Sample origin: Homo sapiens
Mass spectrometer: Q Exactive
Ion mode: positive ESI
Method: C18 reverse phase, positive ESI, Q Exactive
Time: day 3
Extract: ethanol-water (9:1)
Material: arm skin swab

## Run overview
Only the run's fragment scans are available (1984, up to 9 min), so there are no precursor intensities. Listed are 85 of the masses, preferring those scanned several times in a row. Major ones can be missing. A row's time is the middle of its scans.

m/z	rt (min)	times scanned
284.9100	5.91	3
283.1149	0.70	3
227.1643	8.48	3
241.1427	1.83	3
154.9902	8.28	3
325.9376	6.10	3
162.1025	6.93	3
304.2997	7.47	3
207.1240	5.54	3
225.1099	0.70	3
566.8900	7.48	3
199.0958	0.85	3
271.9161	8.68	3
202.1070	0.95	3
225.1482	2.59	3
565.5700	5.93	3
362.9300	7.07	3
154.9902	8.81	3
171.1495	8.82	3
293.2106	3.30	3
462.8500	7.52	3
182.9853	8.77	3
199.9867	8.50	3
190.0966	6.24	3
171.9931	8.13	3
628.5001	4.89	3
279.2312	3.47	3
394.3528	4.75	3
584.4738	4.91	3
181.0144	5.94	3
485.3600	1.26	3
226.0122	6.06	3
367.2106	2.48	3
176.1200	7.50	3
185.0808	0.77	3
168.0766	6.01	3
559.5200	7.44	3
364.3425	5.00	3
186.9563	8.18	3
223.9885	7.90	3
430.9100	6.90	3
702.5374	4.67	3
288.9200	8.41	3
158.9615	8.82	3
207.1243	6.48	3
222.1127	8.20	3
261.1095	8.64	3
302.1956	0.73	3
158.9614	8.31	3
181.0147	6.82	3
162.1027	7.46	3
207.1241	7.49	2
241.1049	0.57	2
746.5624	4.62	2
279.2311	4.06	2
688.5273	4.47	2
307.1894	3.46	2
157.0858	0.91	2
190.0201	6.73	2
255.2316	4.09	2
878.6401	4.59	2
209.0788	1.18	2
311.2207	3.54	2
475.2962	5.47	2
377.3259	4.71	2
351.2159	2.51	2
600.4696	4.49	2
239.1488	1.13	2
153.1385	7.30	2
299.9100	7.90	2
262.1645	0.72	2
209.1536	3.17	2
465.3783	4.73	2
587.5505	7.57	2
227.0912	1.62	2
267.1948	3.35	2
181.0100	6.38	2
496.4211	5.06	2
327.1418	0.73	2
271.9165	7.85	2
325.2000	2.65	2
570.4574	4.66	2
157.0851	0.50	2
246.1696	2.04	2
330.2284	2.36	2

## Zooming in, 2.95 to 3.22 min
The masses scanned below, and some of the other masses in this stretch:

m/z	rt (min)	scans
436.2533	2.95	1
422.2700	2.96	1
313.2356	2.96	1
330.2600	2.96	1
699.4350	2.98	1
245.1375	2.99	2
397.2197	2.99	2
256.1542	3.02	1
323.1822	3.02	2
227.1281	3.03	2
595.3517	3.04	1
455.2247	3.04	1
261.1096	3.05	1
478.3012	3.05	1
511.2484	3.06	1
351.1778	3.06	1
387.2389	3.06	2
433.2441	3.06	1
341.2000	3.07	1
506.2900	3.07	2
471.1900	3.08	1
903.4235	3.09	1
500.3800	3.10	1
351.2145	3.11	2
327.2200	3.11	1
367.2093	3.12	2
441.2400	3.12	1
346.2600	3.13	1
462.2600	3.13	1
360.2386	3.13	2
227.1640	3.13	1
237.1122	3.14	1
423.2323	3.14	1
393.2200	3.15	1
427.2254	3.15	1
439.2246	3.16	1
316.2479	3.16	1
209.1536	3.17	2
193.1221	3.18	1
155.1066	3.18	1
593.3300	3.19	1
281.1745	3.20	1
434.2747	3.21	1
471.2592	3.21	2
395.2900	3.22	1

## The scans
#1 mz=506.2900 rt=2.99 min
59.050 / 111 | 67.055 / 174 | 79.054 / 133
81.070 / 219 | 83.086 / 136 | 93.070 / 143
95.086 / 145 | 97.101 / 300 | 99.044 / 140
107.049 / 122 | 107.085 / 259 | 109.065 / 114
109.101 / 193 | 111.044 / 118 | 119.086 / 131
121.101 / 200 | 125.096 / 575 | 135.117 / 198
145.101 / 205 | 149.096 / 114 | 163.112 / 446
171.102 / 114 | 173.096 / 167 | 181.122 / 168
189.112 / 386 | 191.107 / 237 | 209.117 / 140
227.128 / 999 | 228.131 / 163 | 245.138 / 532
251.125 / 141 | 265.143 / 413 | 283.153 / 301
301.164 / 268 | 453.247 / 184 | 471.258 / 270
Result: Tentative composition C26H45NNaO5S+. Another ion of the same compound would help confirm this.
Peaks:
  m/z 59.050 C3H7O+
  m/z 67.055 C5H7+
  m/z 79.054 C6H7+
  m/z 81.070 C6H9+
  m/z 83.086 C6H11+
  m/z 93.070 C7H9+
  m/z 95.086 C7H11+
  m/z 97.101 C7H13+
  m/z 99.044 C5H7O2+
  m/z 107.049 C7H7O+
  m/z 107.085 C8H11+
  m/z 109.065 C7H9O+
  m/z 109.101 C8H13+
  m/z 111.044 C6H7O2+
  m/z 119.086 C9H11+
  m/z 121.101 C9H13+
  m/z 135.117 C10H15+
  m/z 145.101 C11H13+
  m/z 149.096 C10H13O+
  m/z 163.112 C11H15O+
  m/z 171.102 C9H15O3+
  m/z 173.096 C12H13O+
  m/z 181.122 C11H17O2+
  m/z 189.112 C9H17O4+
  m/z 191.107 C12H15O2+
  m/z 209.117 C12H17O3+
  m/z 227.128 C12H19O4+
  m/z 245.138 C12H21O5+
  m/z 251.125 C12H20NaO4+
  m/z 265.143 C15H21O4+
  m/z 301.164 C16H24NNaO3+•

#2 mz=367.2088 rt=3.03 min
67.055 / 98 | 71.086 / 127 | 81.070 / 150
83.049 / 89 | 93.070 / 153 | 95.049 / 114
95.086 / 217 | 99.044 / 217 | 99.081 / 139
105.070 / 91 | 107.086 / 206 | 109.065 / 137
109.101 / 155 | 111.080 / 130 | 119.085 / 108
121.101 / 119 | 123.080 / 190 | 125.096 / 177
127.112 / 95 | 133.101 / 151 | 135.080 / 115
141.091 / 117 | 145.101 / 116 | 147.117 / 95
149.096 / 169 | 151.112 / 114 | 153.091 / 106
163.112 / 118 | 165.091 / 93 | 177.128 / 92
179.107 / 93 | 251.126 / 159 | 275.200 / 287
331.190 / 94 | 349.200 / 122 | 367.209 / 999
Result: Likely formula C20H30O6 ([M+H]+, ion C20H31O6+).
Peaks:
  m/z 67.055 C5H7+
  m/z 71.086 C5H11+
  m/z 81.070 C6H9+
  m/z 83.049 C5H7O+
  m/z 93.070 C7H9+
  m/z 95.049 C6H7O+
  m/z 95.086 C7H11+
  m/z 99.044 C5H7O2+
  m/z 99.081 C6H11O+
  m/z 105.070 C8H9+
  m/z 107.086 C8H11+
  m/z 109.065 C7H9O+
  m/z 109.101 C8H13+
  m/z 111.080 C7H11O+
  m/z 119.085 C9H11+
  m/z 121.101 C9H13+
  m/z 127.112 C8H15O+
  m/z 133.101 C10H13+
  m/z 135.080 C9H11O+
  m/z 141.091 C8H13O2+
  m/z 145.101 C11H13+
  m/z 147.117 C11H15+
  m/z 149.096 C10H13O+
  m/z 151.112 C10H15O+
  m/z 153.091 C9H13O2+
  m/z 163.112 C11H15O+
  m/z 165.091 C10H13O2+
  m/z 177.128 C12H17O+
  m/z 179.107 C11H15O2+
  m/z 251.126 C14H19O4+
  m/z 275.200 C18H27O2+
  m/z 331.190 C20H27O4+
  m/z 349.200 C20H29O5+
  m/z 367.209 C20H31O6+ (precursor)

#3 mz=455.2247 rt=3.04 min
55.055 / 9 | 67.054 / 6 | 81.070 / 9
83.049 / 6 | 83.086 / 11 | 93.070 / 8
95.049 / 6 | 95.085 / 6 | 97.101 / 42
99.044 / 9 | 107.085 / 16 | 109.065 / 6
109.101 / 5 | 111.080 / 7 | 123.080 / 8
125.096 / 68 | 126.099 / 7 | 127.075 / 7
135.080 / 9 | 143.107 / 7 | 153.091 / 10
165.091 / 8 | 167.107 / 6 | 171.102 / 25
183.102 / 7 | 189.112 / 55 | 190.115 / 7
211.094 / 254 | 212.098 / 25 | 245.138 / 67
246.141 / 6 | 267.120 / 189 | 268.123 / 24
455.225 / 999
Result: Tentative composition C21H36NaO9+.
Peaks:
  m/z 83.086 C6H11+
  m/z 97.101 C7H13+
  m/z 107.085 C8H11+
  m/z 153.091 C9H13O2+
  m/z 171.102 C9H15O3+
  m/z 189.112 C9H17O4+
  m/z 211.094 C9H16NaO4+
  m/z 245.138 C12H21O5+
  m/z 267.120 C12H20NaO5+
  m/z 455.225 C21H36NaO9+ (precursor)

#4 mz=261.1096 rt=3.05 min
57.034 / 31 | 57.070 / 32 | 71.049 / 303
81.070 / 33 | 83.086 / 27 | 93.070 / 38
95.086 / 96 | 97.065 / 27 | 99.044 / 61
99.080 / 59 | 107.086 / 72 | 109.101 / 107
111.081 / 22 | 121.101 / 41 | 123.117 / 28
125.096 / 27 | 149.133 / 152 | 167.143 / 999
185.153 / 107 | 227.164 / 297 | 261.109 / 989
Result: Ion formula C13H18NaO4+; adduct and structure open. Another ion of the same compound would help confirm this.

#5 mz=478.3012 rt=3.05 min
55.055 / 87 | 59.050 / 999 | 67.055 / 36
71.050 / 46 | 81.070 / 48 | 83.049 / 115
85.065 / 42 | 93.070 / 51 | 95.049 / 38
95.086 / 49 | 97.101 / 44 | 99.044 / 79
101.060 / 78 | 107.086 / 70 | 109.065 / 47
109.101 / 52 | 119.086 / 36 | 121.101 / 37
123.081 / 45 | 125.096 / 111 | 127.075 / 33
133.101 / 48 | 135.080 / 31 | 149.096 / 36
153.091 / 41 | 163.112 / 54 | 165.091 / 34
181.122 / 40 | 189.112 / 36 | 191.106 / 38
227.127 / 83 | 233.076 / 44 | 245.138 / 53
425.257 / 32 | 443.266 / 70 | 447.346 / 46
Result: Likely formula C23H40O9 ([M+NH4]+, ion C23H44NO9+).
Peaks:
  m/z 55.055 C4H7+
  m/z 59.050 C3H7O+
  m/z 71.050 C4H7O+
  m/z 81.070 C6H9+
  m/z 83.049 C5H7O+
  m/z 85.065 C5H9O+
  m/z 93.070 C7H9+
  m/z 95.086 C7H11+
  m/z 97.101 C7H13+
  m/z 99.044 C5H7O2+
  m/z 101.060 C5H9O2+
  m/z 107.086 C8H11+
  m/z 109.065 C7H9O+
  m/z 109.101 C8H13+
  m/z 133.101 C10H13+
  m/z 153.091 C9H13O2+
  m/z 163.112 C11H15O+
  m/z 181.122 C11H17O2+
  m/z 227.127 C12H19O4+
  m/z 245.138 C12H21O5+
  m/z 443.266 C23H39O8+

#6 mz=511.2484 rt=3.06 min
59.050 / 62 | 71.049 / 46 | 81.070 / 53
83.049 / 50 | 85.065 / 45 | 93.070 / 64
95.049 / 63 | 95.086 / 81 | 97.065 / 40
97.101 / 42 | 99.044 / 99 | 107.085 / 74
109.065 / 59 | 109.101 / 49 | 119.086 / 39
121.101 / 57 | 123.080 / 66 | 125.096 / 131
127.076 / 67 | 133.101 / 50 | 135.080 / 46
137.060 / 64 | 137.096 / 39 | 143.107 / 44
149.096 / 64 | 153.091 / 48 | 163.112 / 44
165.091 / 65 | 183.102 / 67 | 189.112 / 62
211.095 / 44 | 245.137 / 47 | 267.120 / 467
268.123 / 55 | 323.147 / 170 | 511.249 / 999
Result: Tentative composition C24H40NaO10+.
Peaks:
  m/z 59.050 C3H7O+
  m/z 71.049 C4H7O+
  m/z 81.070 C6H9+
  m/z 83.049 C5H7O+
  m/z 85.065 C5H9O+
  m/z 93.070 C7H9+
  m/z 95.049 C6H7O+
  m/z 95.086 C7H11+
  m/z 97.065 C6H9O+
  m/z 97.101 C7H13+
  m/z 99.044 C5H7O2+
  m/z 107.085 C8H11+
  m/z 109.065 C7H9O+
  m/z 109.101 C8H13+
  m/z 119.086 C9H11+
  m/z 121.101 C9H13+
  m/z 127.076 C7H11O2+
  m/z 133.101 C10H13+
  m/z 135.080 C9H11O+
  m/z 137.060 C8H9O2+
  m/z 137.096 C9H13O+
  m/z 143.107 C8H15O2+
  m/z 149.096 C10H13O+
  m/z 153.091 C9H13O2+
  m/z 163.112 C11H15O+
  m/z 165.091 C10H13O2+
  m/z 183.102 C10H15O3+
  m/z 189.112 C9H17O4+
  m/z 211.095 C9H16NaO4+
  m/z 267.120 C12H20NaO5+
  m/z 323.147 C15H24NaO6+
  m/z 511.249 C24H40NaO10+ (precursor)

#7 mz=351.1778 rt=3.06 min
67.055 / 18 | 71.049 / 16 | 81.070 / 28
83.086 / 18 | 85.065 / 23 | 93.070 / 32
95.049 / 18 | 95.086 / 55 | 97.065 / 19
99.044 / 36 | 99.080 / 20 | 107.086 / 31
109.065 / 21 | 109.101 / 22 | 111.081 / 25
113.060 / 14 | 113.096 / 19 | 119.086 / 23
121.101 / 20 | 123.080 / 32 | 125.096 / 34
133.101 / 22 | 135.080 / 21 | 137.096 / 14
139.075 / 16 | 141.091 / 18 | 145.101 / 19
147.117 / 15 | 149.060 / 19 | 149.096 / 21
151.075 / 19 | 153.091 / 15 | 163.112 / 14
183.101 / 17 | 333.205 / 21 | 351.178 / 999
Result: Tentative composition C17H28NaO6+. Another ion of the same compound would help confirm this.
Peaks:
  m/z 67.055 C5H7+
  m/z 71.049 C4H7O+
  m/z 81.070 C6H9+
  m/z 83.086 C6H11+
  m/z 85.065 C5H9O+
  m/z 93.070 C7H9+
  m/z 95.049 C6H7O+
  m/z 95.086 C7H11+
  m/z 97.065 C6H9O+
  m/z 99.044 C5H7O2+
  m/z 99.080 C6H11O+
  m/z 107.086 C8H11+
  m/z 109.065 C7H9O+
  m/z 109.101 C8H13+
  m/z 111.081 C7H11O+
  m/z 113.060 C6H9O2+
  m/z 113.096 C7H13O+
  m/z 119.086 C9H11+
  m/z 121.101 C9H13+
  m/z 133.101 C10H13+
  m/z 135.080 C9H11O+
  m/z 137.096 C9H13O+
  m/z 139.075 C8H11O2+
  m/z 141.091 C8H13O2+
  m/z 145.101 C11H13+
  m/z 147.117 C11H15+
  m/z 149.060 C9H9O2+
  m/z 149.096 C10H13O+
  m/z 151.075 C9H11O2+
  m/z 153.091 C9H13O2+
  m/z 163.112 C11H15O+
  m/z 183.101 C10H15O3+
  m/z 351.178 C17H28NaO6+ (precursor)

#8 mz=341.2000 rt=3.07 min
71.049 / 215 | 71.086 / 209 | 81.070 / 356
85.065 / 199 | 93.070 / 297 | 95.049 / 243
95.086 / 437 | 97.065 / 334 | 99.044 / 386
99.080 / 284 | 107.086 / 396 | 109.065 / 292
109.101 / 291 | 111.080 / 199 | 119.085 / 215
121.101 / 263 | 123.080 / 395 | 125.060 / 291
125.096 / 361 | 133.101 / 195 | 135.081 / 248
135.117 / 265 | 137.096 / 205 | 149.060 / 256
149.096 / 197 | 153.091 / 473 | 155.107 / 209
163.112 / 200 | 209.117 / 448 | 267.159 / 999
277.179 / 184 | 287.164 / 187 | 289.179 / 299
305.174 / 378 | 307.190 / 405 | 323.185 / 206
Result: Small ions: 135.117 C10H15+, 133.101 C10H13+, 121.101 C9H13+, 119.085 C9H11+, 109.101 C8H13+, 107.086 C8H11+, 95.086 C7H11+, 93.070 C7H9+, 81.070 C6H9+, 71.086 C5H11+, 71.049 C4H7O+.

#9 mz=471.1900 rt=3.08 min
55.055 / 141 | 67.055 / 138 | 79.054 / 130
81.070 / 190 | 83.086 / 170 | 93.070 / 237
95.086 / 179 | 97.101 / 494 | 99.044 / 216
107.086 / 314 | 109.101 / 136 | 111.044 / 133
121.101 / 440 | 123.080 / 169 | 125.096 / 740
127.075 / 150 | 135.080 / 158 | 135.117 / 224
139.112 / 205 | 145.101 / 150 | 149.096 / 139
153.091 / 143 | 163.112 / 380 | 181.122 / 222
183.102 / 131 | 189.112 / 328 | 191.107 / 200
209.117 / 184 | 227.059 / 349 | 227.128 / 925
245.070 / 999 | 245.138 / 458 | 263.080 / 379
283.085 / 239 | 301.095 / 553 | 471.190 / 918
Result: Small ions: 145.101 C11H13+, 135.117 C10H15+, 121.101 C9H13+, 109.101 C8H13+, 107.086 C8H11+, 97.101 C7H13+, 95.086 C7H11+, 93.070 C7H9+, 83.086 C6H11+, 81.070 C6H9+, 79.054 C6H7+, 67.055 C5H7+, 55.055 C4H7+.

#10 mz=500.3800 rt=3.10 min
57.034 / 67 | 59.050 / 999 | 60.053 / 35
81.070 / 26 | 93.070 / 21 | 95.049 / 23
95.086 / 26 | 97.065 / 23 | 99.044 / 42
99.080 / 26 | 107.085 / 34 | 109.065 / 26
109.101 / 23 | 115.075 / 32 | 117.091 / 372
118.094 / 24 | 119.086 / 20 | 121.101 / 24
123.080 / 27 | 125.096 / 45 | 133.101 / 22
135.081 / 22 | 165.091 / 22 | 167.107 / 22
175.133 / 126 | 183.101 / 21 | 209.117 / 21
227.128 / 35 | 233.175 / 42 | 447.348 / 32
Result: Tentatively PPG (8), CC(O)COC(C)COC(C)COC(C)COC(C)COC(C)COC(C)COC(C)CO (C24H50O9, [M+NH4]+).
Peaks:
  m/z 57.034 C3H5O+
  m/z 59.050 C3H7O+
  m/z 99.044 C5H7O2+
  m/z 117.091 C6H13O2+
  m/z 175.133 C9H19O3+
  m/z 233.175 C12H25O4+
Structure candidates for C24H50O9 [M+NH4]+, most likely first:
  59% PPG (8), CC(O)COC(C)COC(C)COC(C)COC(C)COC(C)COC(C)COC(C)CO
  8% CC(O)COC(C)COC(C)COC(C)COCC(C)OCC(C)OCC(C)OCC(C)O
  33% something else

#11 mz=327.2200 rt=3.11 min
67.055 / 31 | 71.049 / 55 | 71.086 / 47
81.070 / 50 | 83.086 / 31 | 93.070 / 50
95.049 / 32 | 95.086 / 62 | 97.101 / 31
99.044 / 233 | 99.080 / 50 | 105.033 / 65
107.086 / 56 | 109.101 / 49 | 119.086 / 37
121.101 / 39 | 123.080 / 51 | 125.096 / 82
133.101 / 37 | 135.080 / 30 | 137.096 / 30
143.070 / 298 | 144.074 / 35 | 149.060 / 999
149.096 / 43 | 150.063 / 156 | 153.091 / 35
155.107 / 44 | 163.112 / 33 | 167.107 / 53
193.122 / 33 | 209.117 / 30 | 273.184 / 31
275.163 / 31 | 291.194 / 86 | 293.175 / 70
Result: Small ions: 107.086 C8H11+, 95.086 C7H11+, 71.049 C4H7O+.

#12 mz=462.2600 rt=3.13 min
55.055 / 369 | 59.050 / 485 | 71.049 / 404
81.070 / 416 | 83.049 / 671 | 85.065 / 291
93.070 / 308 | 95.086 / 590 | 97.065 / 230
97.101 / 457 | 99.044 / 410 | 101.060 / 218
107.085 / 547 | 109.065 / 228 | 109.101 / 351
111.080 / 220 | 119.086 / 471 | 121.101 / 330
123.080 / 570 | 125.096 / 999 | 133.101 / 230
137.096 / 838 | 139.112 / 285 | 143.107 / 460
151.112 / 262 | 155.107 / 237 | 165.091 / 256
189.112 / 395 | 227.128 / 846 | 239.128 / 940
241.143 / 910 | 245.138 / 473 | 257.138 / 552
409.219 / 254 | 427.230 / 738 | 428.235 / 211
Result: Tentative composition C22H37N3NaO6+. The call may need more than this one scan.
Peaks:
  m/z 55.055 C4H7+
  m/z 59.050 C3H7O+
  m/z 71.049 C4H7O+
  m/z 81.070 C6H9+
  m/z 83.049 C5H7O+
  m/z 85.065 C5H9O+
  m/z 93.070 C7H9+
  m/z 95.086 C7H11+
  m/z 97.065 C6H9O+
  m/z 97.101 C7H13+
  m/z 99.044 C5H7O2+
  m/z 101.060 C5H9O2+
  m/z 107.085 C8H11+
  m/z 109.065 C7H9O+
  m/z 109.101 C8H13+
  m/z 111.080 C7H11O+
  m/z 119.086 C9H11+
  m/z 121.101 C9H13+
  m/z 133.101 C10H13+
  m/z 137.096 C9H13O+
  m/z 139.112 C9H15O+
  m/z 143.107 C8H15O2+
  m/z 151.112 C10H15O+
  m/z 155.107 C9H15O2+
  m/z 165.091 C10H13O2+
  m/z 189.112 C9H17O4+
  m/z 227.128 C12H19O4+
  m/z 239.128 C13H19O4+
  m/z 241.143 C13H21O4+
  m/z 245.138 C12H21O5+
  m/z 257.138 C13H21O5+

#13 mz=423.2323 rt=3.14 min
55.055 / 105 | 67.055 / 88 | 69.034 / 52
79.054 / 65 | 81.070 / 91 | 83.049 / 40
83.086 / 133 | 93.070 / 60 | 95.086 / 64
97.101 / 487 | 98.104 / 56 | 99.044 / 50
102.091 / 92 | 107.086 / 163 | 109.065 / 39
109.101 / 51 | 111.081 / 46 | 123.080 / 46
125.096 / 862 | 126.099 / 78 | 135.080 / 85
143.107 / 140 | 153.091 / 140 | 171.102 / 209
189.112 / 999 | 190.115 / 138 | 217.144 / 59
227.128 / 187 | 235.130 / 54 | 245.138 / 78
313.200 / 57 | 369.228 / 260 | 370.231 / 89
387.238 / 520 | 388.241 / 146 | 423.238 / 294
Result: Small ions: 109.101 C8H13+, 107.086 C8H11+, 97.101 C7H13+, 95.086 C7H11+, 93.070 C7H9+, 83.086 C6H11+, 81.070 C6H9+, 79.054 C6H7+, 69.034 C4H5O+, 67.055 C5H7+, 55.055 C4H7+.

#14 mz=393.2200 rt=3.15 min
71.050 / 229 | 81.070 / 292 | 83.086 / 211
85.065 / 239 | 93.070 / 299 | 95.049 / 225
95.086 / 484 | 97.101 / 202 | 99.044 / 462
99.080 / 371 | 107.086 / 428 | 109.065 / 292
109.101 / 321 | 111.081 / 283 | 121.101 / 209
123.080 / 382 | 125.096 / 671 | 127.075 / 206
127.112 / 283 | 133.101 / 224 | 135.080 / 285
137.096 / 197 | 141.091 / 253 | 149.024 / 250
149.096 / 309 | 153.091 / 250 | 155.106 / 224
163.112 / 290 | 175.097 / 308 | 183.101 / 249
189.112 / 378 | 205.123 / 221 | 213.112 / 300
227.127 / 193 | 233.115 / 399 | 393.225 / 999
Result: Small ions: 133.101 C10H13+, 121.101 C9H13+, 109.101 C8H13+, 107.086 C8H11+, 97.101 C7H13+, 95.086 C7H11+, 93.070 C7H9+, 83.086 C6H11+, 81.070 C6H9+, 71.050 C4H7O+.

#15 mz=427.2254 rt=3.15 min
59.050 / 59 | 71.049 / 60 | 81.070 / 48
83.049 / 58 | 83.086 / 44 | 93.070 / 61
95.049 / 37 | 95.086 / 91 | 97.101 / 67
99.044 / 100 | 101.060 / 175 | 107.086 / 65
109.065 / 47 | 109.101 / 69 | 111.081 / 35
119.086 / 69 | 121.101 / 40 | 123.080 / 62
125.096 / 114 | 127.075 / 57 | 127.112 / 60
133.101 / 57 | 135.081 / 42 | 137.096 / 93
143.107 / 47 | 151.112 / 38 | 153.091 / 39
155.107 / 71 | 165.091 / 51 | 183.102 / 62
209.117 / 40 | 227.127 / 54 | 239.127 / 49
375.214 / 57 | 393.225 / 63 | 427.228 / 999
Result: Small ions: 151.112 C10H15O+, 133.101 C10H13+, 121.101 C9H13+, 119.086 C9H11+, 109.101 C8H13+, 107.086 C8H11+, 97.101 C7H13+, 95.086 C7H11+, 93.070 C7H9+, 83.086 C6H11+, 81.070 C6H9+, 71.049 C4H7O+, 59.050 C3H7O+. Tentative formulas, best first: C22H36O6P+, score 0.32.

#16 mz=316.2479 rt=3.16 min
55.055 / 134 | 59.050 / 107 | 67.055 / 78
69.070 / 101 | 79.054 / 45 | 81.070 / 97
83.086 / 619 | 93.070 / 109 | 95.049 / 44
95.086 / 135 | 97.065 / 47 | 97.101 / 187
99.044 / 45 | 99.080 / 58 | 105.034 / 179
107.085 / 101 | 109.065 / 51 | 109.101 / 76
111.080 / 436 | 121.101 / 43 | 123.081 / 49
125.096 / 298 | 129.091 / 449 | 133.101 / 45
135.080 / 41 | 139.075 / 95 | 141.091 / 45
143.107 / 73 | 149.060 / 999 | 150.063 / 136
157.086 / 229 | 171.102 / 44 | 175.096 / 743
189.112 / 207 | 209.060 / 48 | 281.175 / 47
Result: Ion formula C17H34NO4+; adduct and structure open. A better scan would help confirm this.
Peaks:
  m/z 55.055 C4H7+
  m/z 59.050 C3H7O+
  m/z 67.055 C5H7+
  m/z 69.070 C5H9+
  m/z 79.054 C6H7+
  m/z 81.070 C6H9+
  m/z 83.086 C6H11+
  m/z 93.070 C7H9+
  m/z 95.049 C6H7O+
  m/z 95.086 C7H11+
  m/z 97.065 C6H9O+
  m/z 97.101 C7H13+
  m/z 99.044 C5H7O2+
  m/z 99.080 C6H11O+
  m/z 105.034 C7H5O+
  m/z 107.085 C8H11+
  m/z 109.065 C7H9O+
  m/z 109.101 C8H13+
  m/z 111.080 C7H11O+
  m/z 121.101 C9H13+
  m/z 129.091 C7H13O2+
  m/z 133.101 C10H13+
  m/z 135.080 C9H11O+
  m/z 139.075 C8H11O2+
  m/z 141.091 C8H13O2+
  m/z 143.107 C8H15O2+
  m/z 149.060 C9H9O2+
  m/z 157.086 C8H13O3+
  m/z 171.102 C9H15O3+
  m/z 175.096 C8H15O4+
  m/z 189.112 C9H17O4+

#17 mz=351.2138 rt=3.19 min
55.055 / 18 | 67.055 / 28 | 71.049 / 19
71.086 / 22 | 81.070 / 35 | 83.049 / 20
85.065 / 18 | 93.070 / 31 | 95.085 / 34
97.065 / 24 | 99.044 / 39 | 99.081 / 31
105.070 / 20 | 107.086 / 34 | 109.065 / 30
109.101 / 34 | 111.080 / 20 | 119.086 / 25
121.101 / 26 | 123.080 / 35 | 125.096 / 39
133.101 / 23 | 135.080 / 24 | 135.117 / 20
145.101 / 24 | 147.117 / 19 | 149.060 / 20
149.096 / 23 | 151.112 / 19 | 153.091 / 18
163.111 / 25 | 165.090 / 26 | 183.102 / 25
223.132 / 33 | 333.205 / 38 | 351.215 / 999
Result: Likely formula C20H30O5 ([M+H]+, ion C20H31O5+). A better scan would help confirm this.
Peaks:
  m/z 55.055 C4H7+
  m/z 67.055 C5H7+
  m/z 71.049 C4H7O+
  m/z 71.086 C5H11+
  m/z 81.070 C6H9+
  m/z 83.049 C5H7O+
  m/z 85.065 C5H9O+
  m/z 93.070 C7H9+
  m/z 95.085 C7H11+
  m/z 97.065 C6H9O+
  m/z 99.044 C5H7O2+
  m/z 99.081 C6H11O+
  m/z 105.070 C8H9+
  m/z 107.086 C8H11+
  m/z 109.065 C7H9O+
  m/z 109.101 C8H13+
  m/z 111.080 C7H11O+
  m/z 119.086 C9H11+
  m/z 121.101 C9H13+
  m/z 133.101 C10H13+
  m/z 135.080 C9H11O+
  m/z 135.117 C10H15+
  m/z 145.101 C11H13+
  m/z 147.117 C11H15+
  m/z 149.060 C9H9O2+
  m/z 149.096 C10H13O+
  m/z 151.112 C10H15O+
  m/z 153.091 C9H13O2+
  m/z 163.111 C11H15O+
  m/z 165.090 C10H13O2+
  m/z 183.102 C10H15O3+
  m/z 223.132 C13H19O3+
  m/z 333.205 C20H29O4+
  m/z 351.215 C20H31O5+ (precursor)

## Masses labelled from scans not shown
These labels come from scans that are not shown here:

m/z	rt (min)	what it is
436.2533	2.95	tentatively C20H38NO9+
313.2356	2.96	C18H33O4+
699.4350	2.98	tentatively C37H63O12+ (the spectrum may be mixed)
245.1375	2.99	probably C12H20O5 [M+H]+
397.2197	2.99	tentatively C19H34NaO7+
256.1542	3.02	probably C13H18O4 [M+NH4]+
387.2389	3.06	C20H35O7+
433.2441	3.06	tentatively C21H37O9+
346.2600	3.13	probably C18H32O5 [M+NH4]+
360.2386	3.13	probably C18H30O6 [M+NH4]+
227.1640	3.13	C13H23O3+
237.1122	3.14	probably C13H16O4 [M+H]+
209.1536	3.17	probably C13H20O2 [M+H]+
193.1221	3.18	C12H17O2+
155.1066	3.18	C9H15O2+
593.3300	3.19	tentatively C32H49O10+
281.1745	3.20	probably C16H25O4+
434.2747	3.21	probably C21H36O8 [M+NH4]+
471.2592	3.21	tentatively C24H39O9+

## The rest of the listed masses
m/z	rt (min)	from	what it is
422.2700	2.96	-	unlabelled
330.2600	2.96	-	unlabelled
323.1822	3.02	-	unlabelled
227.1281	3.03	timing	probably [M+H-H2O]+ of the molecule that gives 245.1375 (C12H20O5)
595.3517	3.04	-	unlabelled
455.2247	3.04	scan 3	tentatively C21H36NaO9+
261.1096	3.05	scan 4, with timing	probably [M+Na]+ of the molecule that gives 256.1542 (C13H18O4)
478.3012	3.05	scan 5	probably C23H40O9 [M+NH4]+
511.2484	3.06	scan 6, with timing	probably [2M+Na]+ of the molecule that gives 245.1375 (C12H20O5)
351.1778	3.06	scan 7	tentatively C17H28NaO6+
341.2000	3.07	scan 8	unlabelled
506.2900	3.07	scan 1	tentatively C26H45NNaO5S+
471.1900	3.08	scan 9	unlabelled
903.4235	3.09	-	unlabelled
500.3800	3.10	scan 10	tentatively PPG (8), C24H50O9 [M+NH4]+, usually a lab contaminant
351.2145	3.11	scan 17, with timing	probably C20H30O5 [M+H]+, though it may just be [M+Na]+ of the molecule that gives 346.2600 (C18H32O5)
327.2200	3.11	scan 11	unlabelled
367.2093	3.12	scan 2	probably C20H30O6 [M+H]+
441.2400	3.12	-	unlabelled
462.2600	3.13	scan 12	tentatively C22H37N3NaO6+
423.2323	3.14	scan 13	unlabelled
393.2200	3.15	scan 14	unlabelled
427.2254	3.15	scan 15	unlabelled
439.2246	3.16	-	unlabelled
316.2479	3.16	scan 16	probably C17H34NO4+
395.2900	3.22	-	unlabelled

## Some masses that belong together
- At 2.99 min, 3 masses probably come from one molecule, C12H20O5: 245.1375 [M+H]+, 227.1281 [M+H-H2O]+ and 511.2484 [2M+Na]+.
- At 3.02 min, 2 masses probably come from one molecule, C13H18O4: 256.1542 [M+NH4]+ and 261.1096 [M+Na]+.